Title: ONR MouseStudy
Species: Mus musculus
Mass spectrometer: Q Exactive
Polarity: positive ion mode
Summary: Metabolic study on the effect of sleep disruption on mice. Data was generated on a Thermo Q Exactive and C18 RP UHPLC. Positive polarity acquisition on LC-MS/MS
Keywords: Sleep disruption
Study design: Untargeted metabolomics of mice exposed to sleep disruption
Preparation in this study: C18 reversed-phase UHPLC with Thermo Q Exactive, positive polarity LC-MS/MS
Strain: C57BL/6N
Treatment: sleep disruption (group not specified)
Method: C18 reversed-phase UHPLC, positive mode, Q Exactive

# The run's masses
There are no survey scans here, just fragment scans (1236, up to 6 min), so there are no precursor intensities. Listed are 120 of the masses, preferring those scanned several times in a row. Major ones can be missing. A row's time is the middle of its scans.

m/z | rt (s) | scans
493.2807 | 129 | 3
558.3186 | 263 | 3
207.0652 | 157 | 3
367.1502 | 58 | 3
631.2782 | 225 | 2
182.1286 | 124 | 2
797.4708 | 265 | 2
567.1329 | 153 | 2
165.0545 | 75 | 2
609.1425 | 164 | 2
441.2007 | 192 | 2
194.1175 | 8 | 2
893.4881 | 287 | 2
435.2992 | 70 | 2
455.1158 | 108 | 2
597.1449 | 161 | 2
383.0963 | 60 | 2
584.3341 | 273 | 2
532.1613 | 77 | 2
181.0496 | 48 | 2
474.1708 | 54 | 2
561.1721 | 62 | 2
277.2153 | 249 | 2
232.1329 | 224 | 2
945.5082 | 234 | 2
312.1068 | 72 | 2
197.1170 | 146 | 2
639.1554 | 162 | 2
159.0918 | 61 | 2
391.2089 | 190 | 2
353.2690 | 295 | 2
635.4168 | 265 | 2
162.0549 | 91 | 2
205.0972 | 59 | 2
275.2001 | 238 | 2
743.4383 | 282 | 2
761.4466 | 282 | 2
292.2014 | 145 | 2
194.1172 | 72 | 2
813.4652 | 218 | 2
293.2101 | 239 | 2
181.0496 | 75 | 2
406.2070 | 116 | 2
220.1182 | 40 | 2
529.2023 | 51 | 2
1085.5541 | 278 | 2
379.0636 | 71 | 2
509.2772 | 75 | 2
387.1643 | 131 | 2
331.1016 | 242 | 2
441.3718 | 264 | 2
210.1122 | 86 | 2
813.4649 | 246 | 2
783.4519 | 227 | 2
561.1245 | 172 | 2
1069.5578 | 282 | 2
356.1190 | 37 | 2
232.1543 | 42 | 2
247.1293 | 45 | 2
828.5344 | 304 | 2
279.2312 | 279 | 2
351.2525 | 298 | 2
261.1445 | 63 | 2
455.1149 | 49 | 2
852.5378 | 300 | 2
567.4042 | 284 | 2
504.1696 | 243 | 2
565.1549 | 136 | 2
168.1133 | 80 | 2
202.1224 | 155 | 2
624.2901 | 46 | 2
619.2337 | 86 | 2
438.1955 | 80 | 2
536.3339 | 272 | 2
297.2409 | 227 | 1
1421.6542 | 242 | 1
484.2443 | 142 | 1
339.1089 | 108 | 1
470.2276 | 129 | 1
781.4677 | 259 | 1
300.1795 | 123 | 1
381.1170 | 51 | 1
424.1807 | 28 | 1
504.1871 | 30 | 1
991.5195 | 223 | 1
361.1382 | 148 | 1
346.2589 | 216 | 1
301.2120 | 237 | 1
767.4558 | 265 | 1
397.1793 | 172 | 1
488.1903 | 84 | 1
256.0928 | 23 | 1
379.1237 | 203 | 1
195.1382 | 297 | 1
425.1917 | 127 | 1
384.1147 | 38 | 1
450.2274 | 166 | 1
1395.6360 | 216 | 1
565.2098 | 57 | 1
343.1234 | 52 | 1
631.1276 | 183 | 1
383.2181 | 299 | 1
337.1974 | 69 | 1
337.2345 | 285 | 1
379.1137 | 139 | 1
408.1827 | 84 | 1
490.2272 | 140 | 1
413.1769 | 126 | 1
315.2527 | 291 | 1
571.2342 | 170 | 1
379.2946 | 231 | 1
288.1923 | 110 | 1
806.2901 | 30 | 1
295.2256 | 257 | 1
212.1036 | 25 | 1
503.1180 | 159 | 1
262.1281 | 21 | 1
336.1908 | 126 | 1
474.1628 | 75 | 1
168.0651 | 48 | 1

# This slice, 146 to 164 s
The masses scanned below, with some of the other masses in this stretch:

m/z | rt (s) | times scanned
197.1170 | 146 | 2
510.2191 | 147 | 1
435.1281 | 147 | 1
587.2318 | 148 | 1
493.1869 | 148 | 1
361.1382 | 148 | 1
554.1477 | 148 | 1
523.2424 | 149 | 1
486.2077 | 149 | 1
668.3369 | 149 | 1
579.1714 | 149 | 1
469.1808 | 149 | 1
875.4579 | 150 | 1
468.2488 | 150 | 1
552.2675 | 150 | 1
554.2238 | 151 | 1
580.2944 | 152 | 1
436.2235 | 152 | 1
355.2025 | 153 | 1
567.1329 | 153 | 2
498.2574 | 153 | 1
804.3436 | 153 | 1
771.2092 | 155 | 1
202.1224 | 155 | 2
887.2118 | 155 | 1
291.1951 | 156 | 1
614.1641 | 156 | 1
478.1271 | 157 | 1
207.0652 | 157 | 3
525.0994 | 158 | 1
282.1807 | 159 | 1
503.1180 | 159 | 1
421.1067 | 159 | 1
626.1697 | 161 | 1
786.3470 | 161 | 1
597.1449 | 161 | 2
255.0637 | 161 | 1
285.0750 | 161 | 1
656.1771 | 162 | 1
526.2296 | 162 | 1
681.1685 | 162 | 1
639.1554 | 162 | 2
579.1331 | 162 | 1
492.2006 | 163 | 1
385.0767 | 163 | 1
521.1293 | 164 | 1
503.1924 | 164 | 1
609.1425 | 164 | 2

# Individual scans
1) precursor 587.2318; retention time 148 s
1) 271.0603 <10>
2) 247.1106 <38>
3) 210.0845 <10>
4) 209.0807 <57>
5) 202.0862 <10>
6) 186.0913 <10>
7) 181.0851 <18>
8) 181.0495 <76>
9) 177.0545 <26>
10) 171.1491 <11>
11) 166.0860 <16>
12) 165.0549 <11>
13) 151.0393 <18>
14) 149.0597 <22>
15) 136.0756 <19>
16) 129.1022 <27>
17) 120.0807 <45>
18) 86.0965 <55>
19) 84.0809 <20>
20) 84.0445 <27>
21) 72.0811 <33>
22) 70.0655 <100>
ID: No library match. No formula scored well. Small ions: 120.0807 C8H10N+, 86.0965 C5H12N+, 84.0809 C5H10N+, 84.0445 C4H6NO+, 72.0811 C4H10N+, 70.0655 C4H8N+. Often a marker: 120.0807 (phenylalanine immonium), 86.0965 (leucine or isoleucine immonium), 84.0809 (lysine or pipecolate immonium); isomers are possible.

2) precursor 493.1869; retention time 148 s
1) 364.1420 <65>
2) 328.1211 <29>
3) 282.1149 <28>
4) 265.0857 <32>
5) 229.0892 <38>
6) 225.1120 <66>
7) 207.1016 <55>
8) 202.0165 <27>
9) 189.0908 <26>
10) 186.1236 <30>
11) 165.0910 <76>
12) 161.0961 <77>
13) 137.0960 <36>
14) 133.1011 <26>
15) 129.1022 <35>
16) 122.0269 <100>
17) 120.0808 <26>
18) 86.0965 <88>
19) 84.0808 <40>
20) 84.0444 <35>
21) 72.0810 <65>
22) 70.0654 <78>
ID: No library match. No formula scored well. Small ions: 133.1011 C10H13+, 120.0808 C8H10N+, 86.0965 C5H12N+, 84.0808 C5H10N+, 84.0444 C4H6NO+, 72.0810 C4H10N+, 70.0654 C4H8N+. Often a marker: 120.0808 (phenylalanine immonium), 86.0965 (leucine or isoleucine immonium), 84.0808 (lysine or pipecolate immonium); isomers are possible.

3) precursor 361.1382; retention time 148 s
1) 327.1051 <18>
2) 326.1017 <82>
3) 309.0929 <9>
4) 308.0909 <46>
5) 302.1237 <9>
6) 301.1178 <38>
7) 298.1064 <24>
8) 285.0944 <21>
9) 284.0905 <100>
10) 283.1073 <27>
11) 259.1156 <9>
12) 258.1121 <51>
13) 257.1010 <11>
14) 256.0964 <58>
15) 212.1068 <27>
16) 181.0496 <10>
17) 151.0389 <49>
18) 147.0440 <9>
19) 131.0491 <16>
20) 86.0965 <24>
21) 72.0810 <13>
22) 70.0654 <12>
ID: Tentative composition C18H21N2O6+. The call may need more than this one scan. (p = 0.56).
Peak assignments: 326.1017 C18H16NO5+ | 308.0909 C18H14NO4+ | 301.1178 C16H17N2O4+ | 298.1064 C17H16NO4+ | 284.0905 C16H14NO4+ | 283.1073 C16H15N2O3+ | 258.1121 C15H16NO3+ | 256.0964 C15H14NO3+ | 212.1068 C14H14NO+ | 181.0496 C9H9O4+ | 151.0389 C8H7O3+ | 147.0440 C9H7O2+ | 131.0491 C9H7O+ | 86.0965 C5H12N+ | 72.0810 C4H10N+ | 70.0654 C4H8N+

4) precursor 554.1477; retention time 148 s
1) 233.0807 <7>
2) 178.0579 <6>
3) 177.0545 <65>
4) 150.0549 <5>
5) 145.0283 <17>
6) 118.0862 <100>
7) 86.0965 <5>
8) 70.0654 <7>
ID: Tentative composition C24H28NO14+. (p = 0.60).
Peak assignments: 233.0807 C13H13O4+ | 177.0545 C10H9O3+ | 150.0549 C8H8NO2+ | 145.0283 C9H5O2+

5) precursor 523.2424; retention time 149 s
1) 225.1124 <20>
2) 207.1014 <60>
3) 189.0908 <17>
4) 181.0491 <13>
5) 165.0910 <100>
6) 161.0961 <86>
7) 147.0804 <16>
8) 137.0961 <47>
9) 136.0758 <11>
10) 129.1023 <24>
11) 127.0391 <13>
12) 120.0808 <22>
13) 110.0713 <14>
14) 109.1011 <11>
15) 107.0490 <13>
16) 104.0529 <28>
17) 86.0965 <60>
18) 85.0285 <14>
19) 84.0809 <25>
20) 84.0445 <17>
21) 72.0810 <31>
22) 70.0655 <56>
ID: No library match. Formula candidates: C29H35N2O7+, score 0.13. Small ions: 136.0758 C8H10NO+, 127.0391 C6H7O3+, 120.0808 C8H10N+, 109.1011 C8H13+, 86.0965 C5H12N+, 85.0285 C4H5O2+, 84.0809 C5H10N+, 84.0445 C4H6NO+, 72.0810 C4H10N+, 70.0655 C4H8N+. Often a marker: 120.0808 (phenylalanine immonium), 86.0965 (leucine or isoleucine immonium), 84.0809 (lysine or pipecolate immonium); isomers are possible.

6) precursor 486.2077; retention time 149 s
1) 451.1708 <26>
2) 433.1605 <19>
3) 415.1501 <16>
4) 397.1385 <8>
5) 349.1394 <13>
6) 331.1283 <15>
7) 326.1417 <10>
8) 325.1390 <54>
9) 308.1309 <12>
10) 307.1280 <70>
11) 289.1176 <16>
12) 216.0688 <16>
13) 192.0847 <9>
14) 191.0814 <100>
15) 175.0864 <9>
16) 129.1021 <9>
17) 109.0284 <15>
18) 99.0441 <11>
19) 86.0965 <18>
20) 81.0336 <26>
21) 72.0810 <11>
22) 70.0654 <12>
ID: Likely formula C21H28N2O10 ([M+NH4]+, ion C21H32N3O10+). (p = 0.73).
Peak assignments: 451.1708 C21H27N2O9+ | 433.1605 C21H25N2O8+ | 415.1501 C21H23N2O7+ | 397.1385 C21H21N2O6+ | 349.1394 C17H21N2O6+ | 325.1390 C15H21N2O6+ | 307.1280 C15H19N2O5+ | 289.1176 C15H17N2O4+ | 216.0688 C15H8N2+• | 191.0814 C10H11N2O2+ | 175.0864 C10H11N2O+ | 129.1021 C6H13N2O+ | 109.0284 C6H5O2+ | 99.0441 C5H7O2+ | 86.0965 C5H12N+ | 81.0336 C5H5O+ | 72.0810 C4H10N+ | 70.0654 C4H8N+

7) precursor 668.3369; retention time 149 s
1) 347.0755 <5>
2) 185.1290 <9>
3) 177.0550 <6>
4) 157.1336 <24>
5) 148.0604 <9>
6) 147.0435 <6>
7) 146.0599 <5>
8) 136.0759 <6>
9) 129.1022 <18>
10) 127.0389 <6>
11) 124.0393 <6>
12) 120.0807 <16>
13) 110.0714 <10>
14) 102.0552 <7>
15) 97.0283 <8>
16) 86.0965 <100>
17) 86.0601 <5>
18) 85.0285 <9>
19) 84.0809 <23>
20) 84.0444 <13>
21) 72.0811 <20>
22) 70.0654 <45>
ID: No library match. No formula scored well. Small ions: 157.1336 C8H17N2O+, 136.0759 C8H10NO+, 120.0807 C8H10N+, 102.0552 C4H8NO2+, 86.0965 C5H12N+, 86.0601 C4H8NO+, 85.0285 C4H5O2+, 84.0809 C5H10N+, 84.0444 C4H6NO+, 72.0811 C4H10N+, 70.0654 C4H8N+. Often a marker: 120.0807 (phenylalanine immonium), 86.0965 (leucine or isoleucine immonium), 84.0809 (lysine or pipecolate immonium); isomers are possible.

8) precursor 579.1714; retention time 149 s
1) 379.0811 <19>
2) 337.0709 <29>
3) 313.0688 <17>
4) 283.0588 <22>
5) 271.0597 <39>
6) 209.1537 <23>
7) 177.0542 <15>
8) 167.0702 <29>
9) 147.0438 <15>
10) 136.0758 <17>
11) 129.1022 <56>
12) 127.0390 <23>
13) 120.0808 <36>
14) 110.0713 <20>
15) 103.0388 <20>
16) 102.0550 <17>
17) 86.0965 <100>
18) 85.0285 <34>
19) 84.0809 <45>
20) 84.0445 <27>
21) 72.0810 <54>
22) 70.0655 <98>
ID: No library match. No formula scored well. Small ions: 136.0758 C8H10NO+, 127.0390 C6H7O3+, 120.0808 C8H10N+, 103.0388 C4H7O3+, 102.0550 C4H8NO2+, 86.0965 C5H12N+, 85.0285 C4H5O2+, 84.0809 C5H10N+, 84.0445 C4H6NO+, 72.0810 C4H10N+, 70.0655 C4H8N+. Often a marker: 136.0758 (tyrosine immonium), 120.0808 (phenylalanine immonium), 86.0965 (leucine or isoleucine immonium); isomers are possible.

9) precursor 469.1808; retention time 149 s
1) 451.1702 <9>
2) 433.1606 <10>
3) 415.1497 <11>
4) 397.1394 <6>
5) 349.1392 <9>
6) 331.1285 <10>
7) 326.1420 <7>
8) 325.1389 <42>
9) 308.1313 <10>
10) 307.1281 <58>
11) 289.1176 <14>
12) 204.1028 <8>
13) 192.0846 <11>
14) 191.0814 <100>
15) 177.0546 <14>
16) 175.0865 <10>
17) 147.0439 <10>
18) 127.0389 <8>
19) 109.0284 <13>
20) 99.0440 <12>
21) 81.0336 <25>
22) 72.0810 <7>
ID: Appears at about the same time as scan 6, and the two masses fit one molecule, C21H28N2O10, as [M+NH4]+ there and [M+H]+ here. The ion is then C21H29N2O10+.
Peak assignments: 451.1702 C21H27N2O9+ | 433.1606 C21H25N2O8+ | 415.1497 C21H23N2O7+ | 397.1394 C21H21N2O6+ | 349.1392 C17H21N2O6+ | 331.1285 C17H19N2O5+ | 325.1389 C15H21N2O6+ | 307.1281 C15H19N2O5+ | 289.1176 C15H17N2O4+ | 204.1028 C12H14NO2+ | 191.0814 C10H11N2O2+ | 177.0546 C10H9O3+ | 175.0865 C10H11N2O+ | 147.0439 C9H7O2+ | 127.0389 C6H7O3+ | 109.0284 C6H5O2+ | 99.0440 C5H7O2+ | 81.0336 C5H5O+ | 72.0810 C4H10N+

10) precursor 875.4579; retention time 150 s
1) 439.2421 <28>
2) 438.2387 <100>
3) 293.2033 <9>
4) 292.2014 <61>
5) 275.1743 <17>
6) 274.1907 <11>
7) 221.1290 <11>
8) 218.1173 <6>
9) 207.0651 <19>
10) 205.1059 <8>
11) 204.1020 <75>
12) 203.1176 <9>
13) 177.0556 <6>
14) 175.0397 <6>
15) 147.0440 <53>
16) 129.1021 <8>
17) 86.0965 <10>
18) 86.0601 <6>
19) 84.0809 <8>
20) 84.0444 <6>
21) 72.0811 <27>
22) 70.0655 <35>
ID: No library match. No formula scored well. Small ions: 86.0965 C5H12N+, 86.0601 C4H8NO+, 84.0809 C5H10N+, 84.0444 C4H6NO+, 72.0811 C4H10N+, 70.0655 C4H8N+. Often a marker: 70.0655 (proline immonium); isomers are possible.

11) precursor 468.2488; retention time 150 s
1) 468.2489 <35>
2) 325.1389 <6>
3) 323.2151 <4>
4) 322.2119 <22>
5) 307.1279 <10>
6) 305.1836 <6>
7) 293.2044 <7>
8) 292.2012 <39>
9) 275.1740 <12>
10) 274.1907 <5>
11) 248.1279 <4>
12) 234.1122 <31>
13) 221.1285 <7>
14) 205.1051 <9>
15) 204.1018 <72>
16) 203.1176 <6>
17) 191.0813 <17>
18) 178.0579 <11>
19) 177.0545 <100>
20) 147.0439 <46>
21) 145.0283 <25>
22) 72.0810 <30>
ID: [M+H]+ of C26H33N3O5; a weak lead is COc1cc(C=CC(=O)NCCCCN(CCCN)C(=O)C=Cc2ccc(O)cc2)ccc1O or something close to it. (p = 0.53).
Chance of each structure for C26H33N3O5 [M+H]+: COc1cc(C=CC(=O)NCCCCN(CCCN)C(=O)C=Cc2ccc(O)cc2)ccc1O, p=12% | COc1cc(C=CC(=O)NCCCCNCCCNC(=O)C=Cc2ccc(O)cc2)ccc1O, p=11% | COc1cc(C=CC(=O)N(CCCCN)CCCNC(=O)C=Cc2ccc(O)cc2)ccc1O, p=10% | COc1cc(C=CC(=O)NCCCNCCCCNC(=O)C=Cc2ccc(O)cc2)ccc1O, p=5% | other, p=62%
Peak assignments: 468.2489 C26H34N3O5+ (precursor) | 322.2119 C17H28N3O3+ | 307.1279 C15H19N2O5+ | 292.2012 C16H26N3O2+ | 275.1740 C16H23N2O2+ | 274.1907 C16H24N3O+ | 248.1279 C14H18NO3+ | 234.1122 C13H16NO3+ | 221.1285 C12H17N2O2+ | 204.1018 C12H14NO2+ | 203.1176 C12H15N2O+ | 191.0813 C10H11N2O2+ | 177.0545 C10H9O3+ | 147.0439 C9H7O2+ | 145.0283 C9H5O2+ | 72.0810 C4H10N+

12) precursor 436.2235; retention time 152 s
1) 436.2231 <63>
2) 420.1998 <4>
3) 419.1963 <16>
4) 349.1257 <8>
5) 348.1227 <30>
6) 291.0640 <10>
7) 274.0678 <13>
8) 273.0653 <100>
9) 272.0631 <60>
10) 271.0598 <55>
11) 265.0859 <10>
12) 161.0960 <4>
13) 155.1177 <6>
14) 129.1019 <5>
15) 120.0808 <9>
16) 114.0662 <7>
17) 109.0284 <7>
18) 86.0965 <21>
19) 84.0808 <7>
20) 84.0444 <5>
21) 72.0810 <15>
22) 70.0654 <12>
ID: Tentative composition C25H30N3O4+. A better scan would help confirm this.

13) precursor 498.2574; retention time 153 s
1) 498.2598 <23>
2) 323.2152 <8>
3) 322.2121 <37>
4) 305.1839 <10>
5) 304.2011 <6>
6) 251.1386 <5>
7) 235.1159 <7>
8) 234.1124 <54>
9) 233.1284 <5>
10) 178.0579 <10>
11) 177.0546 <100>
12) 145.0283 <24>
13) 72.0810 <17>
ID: Putatively Di-feruloyl-spermidine (C27H35N3O6, [M+H]+): C(CCCNC(=O)C=Cc1ccc(O)c(OC)c1)NCCCNC(=O)C=Cc1ccc(O)c(OC)c1.
Peak assignments: 498.2598 C27H36N3O6+ (precursor) | 322.2121 C17H28N3O3+ | 234.1124 C13H16NO3+ from *CCCNC(=O)C=Cc1ccc(O)c(OC)c1 | 177.0546 C10H9O3+ feruloyl acylium | 145.0283 C9H5O2+

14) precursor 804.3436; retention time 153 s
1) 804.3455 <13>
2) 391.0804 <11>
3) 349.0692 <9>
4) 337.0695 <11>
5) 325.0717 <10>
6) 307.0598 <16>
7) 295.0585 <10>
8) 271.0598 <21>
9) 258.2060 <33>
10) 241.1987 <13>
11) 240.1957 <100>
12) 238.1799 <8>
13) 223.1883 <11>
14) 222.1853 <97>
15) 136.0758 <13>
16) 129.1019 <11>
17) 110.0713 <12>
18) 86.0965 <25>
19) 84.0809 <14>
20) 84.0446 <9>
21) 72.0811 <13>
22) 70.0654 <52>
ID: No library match. No formula scored well. Small ions: 136.0758 C8H10NO+, 86.0965 C5H12N+, 84.0809 C5H10N+, 84.0446 C4H6NO+, 72.0811 C4H10N+, 70.0654 C4H8N+. Often a marker: 86.0965 (leucine or isoleucine immonium), 70.0654 (proline immonium); isomers are possible.

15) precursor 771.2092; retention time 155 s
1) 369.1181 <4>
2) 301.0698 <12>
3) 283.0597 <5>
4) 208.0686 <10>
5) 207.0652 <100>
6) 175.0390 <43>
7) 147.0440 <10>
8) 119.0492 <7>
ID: The ion is C37H39O18+. (p = 0.99).
Peak assignments: 369.1181 C17H21O9+ | 301.0698 C16H13O6+ | 283.0597 C16H11O5+ | 207.0652 C11H11O4+ | 175.0390 C10H7O3+ | 147.0440 C9H7O2+ | 119.0492 C8H7O+

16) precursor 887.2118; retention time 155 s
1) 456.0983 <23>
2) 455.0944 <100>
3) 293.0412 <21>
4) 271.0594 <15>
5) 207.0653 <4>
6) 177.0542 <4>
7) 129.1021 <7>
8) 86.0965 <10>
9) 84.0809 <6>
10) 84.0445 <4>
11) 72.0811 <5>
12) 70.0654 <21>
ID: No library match. No formula scored well. Small ions: 86.0965 C5H12N+, 84.0809 C5H10N+, 70.0654 C4H8N+. Often a marker: 70.0654 (proline immonium); isomers are possible.

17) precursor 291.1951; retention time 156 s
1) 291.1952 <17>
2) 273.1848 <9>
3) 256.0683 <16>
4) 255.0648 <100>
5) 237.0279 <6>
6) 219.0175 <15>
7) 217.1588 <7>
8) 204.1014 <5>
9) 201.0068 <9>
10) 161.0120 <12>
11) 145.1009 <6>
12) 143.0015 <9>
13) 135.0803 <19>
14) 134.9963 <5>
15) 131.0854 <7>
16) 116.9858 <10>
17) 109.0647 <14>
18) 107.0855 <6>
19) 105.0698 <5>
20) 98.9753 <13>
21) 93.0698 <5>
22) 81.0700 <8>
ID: The ion is C18H27O3+. A better scan would help confirm this. Much of the strong signal is not assigned to this ion.

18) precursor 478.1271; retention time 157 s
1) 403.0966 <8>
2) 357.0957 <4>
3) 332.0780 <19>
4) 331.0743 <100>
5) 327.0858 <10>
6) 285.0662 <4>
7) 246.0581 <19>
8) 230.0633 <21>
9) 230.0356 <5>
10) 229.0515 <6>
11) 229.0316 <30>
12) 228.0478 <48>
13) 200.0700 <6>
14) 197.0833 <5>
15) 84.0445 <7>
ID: [M+H]+ of C21H23N3O8S; a weak lead is CC1=C(SCC(NC(=O)CCC(N)C(=O)O)C(=O)NCC(=O)O)C(=O)c2ccccc2C1=O or something close to it. (p = 0.52).
Chance of each structure for C21H23N3O8S [M+H]+: CC1=C(SCC(NC(=O)CCC(N)C(=O)O)C(=O)NCC(=O)O)C(=O)c2ccccc2C1=O, p=41% | CC1=C(SCC(NC(=O)C(N)CCC(=O)O)C(=O)NCC(=O)O)C(=O)c2ccccc2C1=O, p=14% | NC(CCC(=O)NC(CSCC1=CC(=O)c2ccccc2C1=O)C(=O)NCC(=O)O)C(=O)O (in silico), p=3% | other, p=42%
Peak assignments: 403.0966 C19H19N2O6S+ | 357.0957 C19H17O7+ | 331.0743 C16H15N2O4S+ | 246.0581 C13H12NO2S+ | 230.0633 C13H12NOS+ | 229.0316 C13H9O2S+ | 228.0478 C13H10NOS+ | 84.0445 C4H6NO+

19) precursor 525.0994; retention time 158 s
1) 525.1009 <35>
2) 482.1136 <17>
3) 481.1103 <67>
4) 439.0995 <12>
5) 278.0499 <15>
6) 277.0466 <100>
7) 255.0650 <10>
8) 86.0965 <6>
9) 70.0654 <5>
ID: Likely Malonyldaidzin, O=C(O)CC(=O)OCC1OC(Oc2ccc3c(=O)c(-c4ccc(O)cc4)coc3c2)C(O)C(O)C1O or a close isomer (C24H22O12, [M+Na]+). (p = 0.83).
Chance of each structure for C24H22O12 [M+Na]+: Malonyldaidzin, O=C(O)CC(=O)OCC1OC(Oc2ccc3c(=O)c(-c4ccc(O)cc4)coc3c2)C(O)C(O)C1O, p=43% | O=C(O)CC(=O)OCC1OC(Oc2cc(O)c3c(=O)c(-c4ccccc4)coc3c2)C(O)C(O)C1O, p=7% | other, p=50%
Peak assignments: 525.1009 C24H22NaO12+ (precursor) | 481.1103 C23H22NaO10+ | 439.0995 C21H20NaO9+ | 277.0466 C15H10NaO4+ | 255.0650 C15H11O4+

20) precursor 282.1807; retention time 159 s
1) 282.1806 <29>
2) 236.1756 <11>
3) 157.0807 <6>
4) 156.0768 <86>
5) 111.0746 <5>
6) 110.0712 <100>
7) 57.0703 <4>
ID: C14H23N3O3, [M+H]+, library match (level 2). SMILES CCCCCCCC(=O)NC(Cc1c[nH]cn1)C(=O)O Alternative with the same formula: His-C8:0 (CCCCCCCC(=O)NC(Cc1ncc[nH]1)C(=O)O).
Peak assignments: 282.1806 C14H24N3O3+ (precursor) | 236.1756 C13H22N3O+ | 156.0768 C6H10N3O2+ | 110.0712 C5H8N3+

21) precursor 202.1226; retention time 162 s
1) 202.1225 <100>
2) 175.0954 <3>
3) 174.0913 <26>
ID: Likely formula C13H15NO ([M+H]+, ion C13H16NO+). (p = 0.82).
Chance of each structure for C13H15NO [M+H]+: 6-ethoxy-2,4-dimethylquinoline, CCOc1ccc2nc(C)cc(C)c2c1, p=45% | other, p=55%
Peak assignments: 202.1225 C13H16NO+ (precursor) | 174.0913 C11H12NO+

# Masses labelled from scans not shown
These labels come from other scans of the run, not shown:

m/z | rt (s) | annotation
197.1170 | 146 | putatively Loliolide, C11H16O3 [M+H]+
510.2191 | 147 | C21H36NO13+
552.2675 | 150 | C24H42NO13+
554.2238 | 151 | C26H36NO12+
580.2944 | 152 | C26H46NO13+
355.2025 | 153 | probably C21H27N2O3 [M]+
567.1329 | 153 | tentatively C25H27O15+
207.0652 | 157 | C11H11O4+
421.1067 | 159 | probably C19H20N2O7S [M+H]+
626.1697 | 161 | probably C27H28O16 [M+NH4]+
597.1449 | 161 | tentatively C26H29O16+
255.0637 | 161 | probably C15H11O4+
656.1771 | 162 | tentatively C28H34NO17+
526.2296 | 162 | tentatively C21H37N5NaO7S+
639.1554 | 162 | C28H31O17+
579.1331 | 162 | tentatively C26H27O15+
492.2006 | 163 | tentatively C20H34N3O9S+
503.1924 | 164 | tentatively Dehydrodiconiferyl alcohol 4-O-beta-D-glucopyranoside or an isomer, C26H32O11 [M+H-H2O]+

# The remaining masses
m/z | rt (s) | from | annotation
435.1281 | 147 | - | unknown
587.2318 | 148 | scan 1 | unknown
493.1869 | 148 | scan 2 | unknown
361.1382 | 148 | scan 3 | tentatively C18H21N2O6+
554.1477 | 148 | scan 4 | tentatively C24H28NO14+
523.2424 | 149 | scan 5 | unknown
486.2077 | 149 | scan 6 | probably C21H28N2O10 [M+NH4]+
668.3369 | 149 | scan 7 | unknown
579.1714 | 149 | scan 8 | unknown
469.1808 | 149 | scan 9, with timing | probably [M+H]+ of the molecule that gives 486.2077 (C21H28N2O10)
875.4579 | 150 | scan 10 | unknown
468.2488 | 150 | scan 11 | tentatively COc1cc(C=CC(=O)NCCCCN(CCCN)C(=O)C=Cc2ccc(O)cc2)ccc1O or an isomer, C26H33N3O5 [M+H]+
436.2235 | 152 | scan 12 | tentatively C25H30N3O4+
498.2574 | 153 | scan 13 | putatively Di-feruloyl-spermidine, C27H35N3O6 [M+H]+
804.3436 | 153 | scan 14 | unknown
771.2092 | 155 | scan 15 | C37H39O18+
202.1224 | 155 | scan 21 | probably C13H15NO [M+H]+
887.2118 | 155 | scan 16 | unknown
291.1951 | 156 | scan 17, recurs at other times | probably C18H27O3+ (the spectrum may be mixed) (perhaps background, or a peak's tail)
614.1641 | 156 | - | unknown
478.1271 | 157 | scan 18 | tentatively CC1=C(SCC(NC(=O)CCC(N)C(=O)O)C(=O)NCC(=O)O)C(=O)c2ccccc2C1=O or an isomer, C21H23N3O8S [M+H]+
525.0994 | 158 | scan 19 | likely Malonyldaidzin or an isomer, C24H22O12 [M+Na]+
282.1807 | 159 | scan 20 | putatively CCCCCCCC(=O)NC(Cc1c[nH]cn1)C(=O)O or an isomer, C14H23N3O3 [M+H]+
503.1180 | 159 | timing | probably [M+H]+ of the molecule that gives 525.0994 (likely Malonyldaidzin or an isomer)
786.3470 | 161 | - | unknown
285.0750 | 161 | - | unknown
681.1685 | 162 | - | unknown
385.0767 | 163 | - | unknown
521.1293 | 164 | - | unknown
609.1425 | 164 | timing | probably [M+H]+ of the molecule that gives 626.1697 (C27H28O16)

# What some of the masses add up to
- At 149 s, 2 masses probably come from one molecule, C21H28N2O10: 486.2077 [M+NH4]+ and 469.1808 [M+H]+.
- At 158 s, 2 masses probably come from one molecule, likely Malonyldaidzin or an isomer (C24H22O12): 525.0994 [M+Na]+ and 503.1180 [M+H]+.
- At 161 s, 2 masses probably come from one molecule, C27H28O16: 626.1697 [M+NH4]+ and 609.1425 [M+H]+.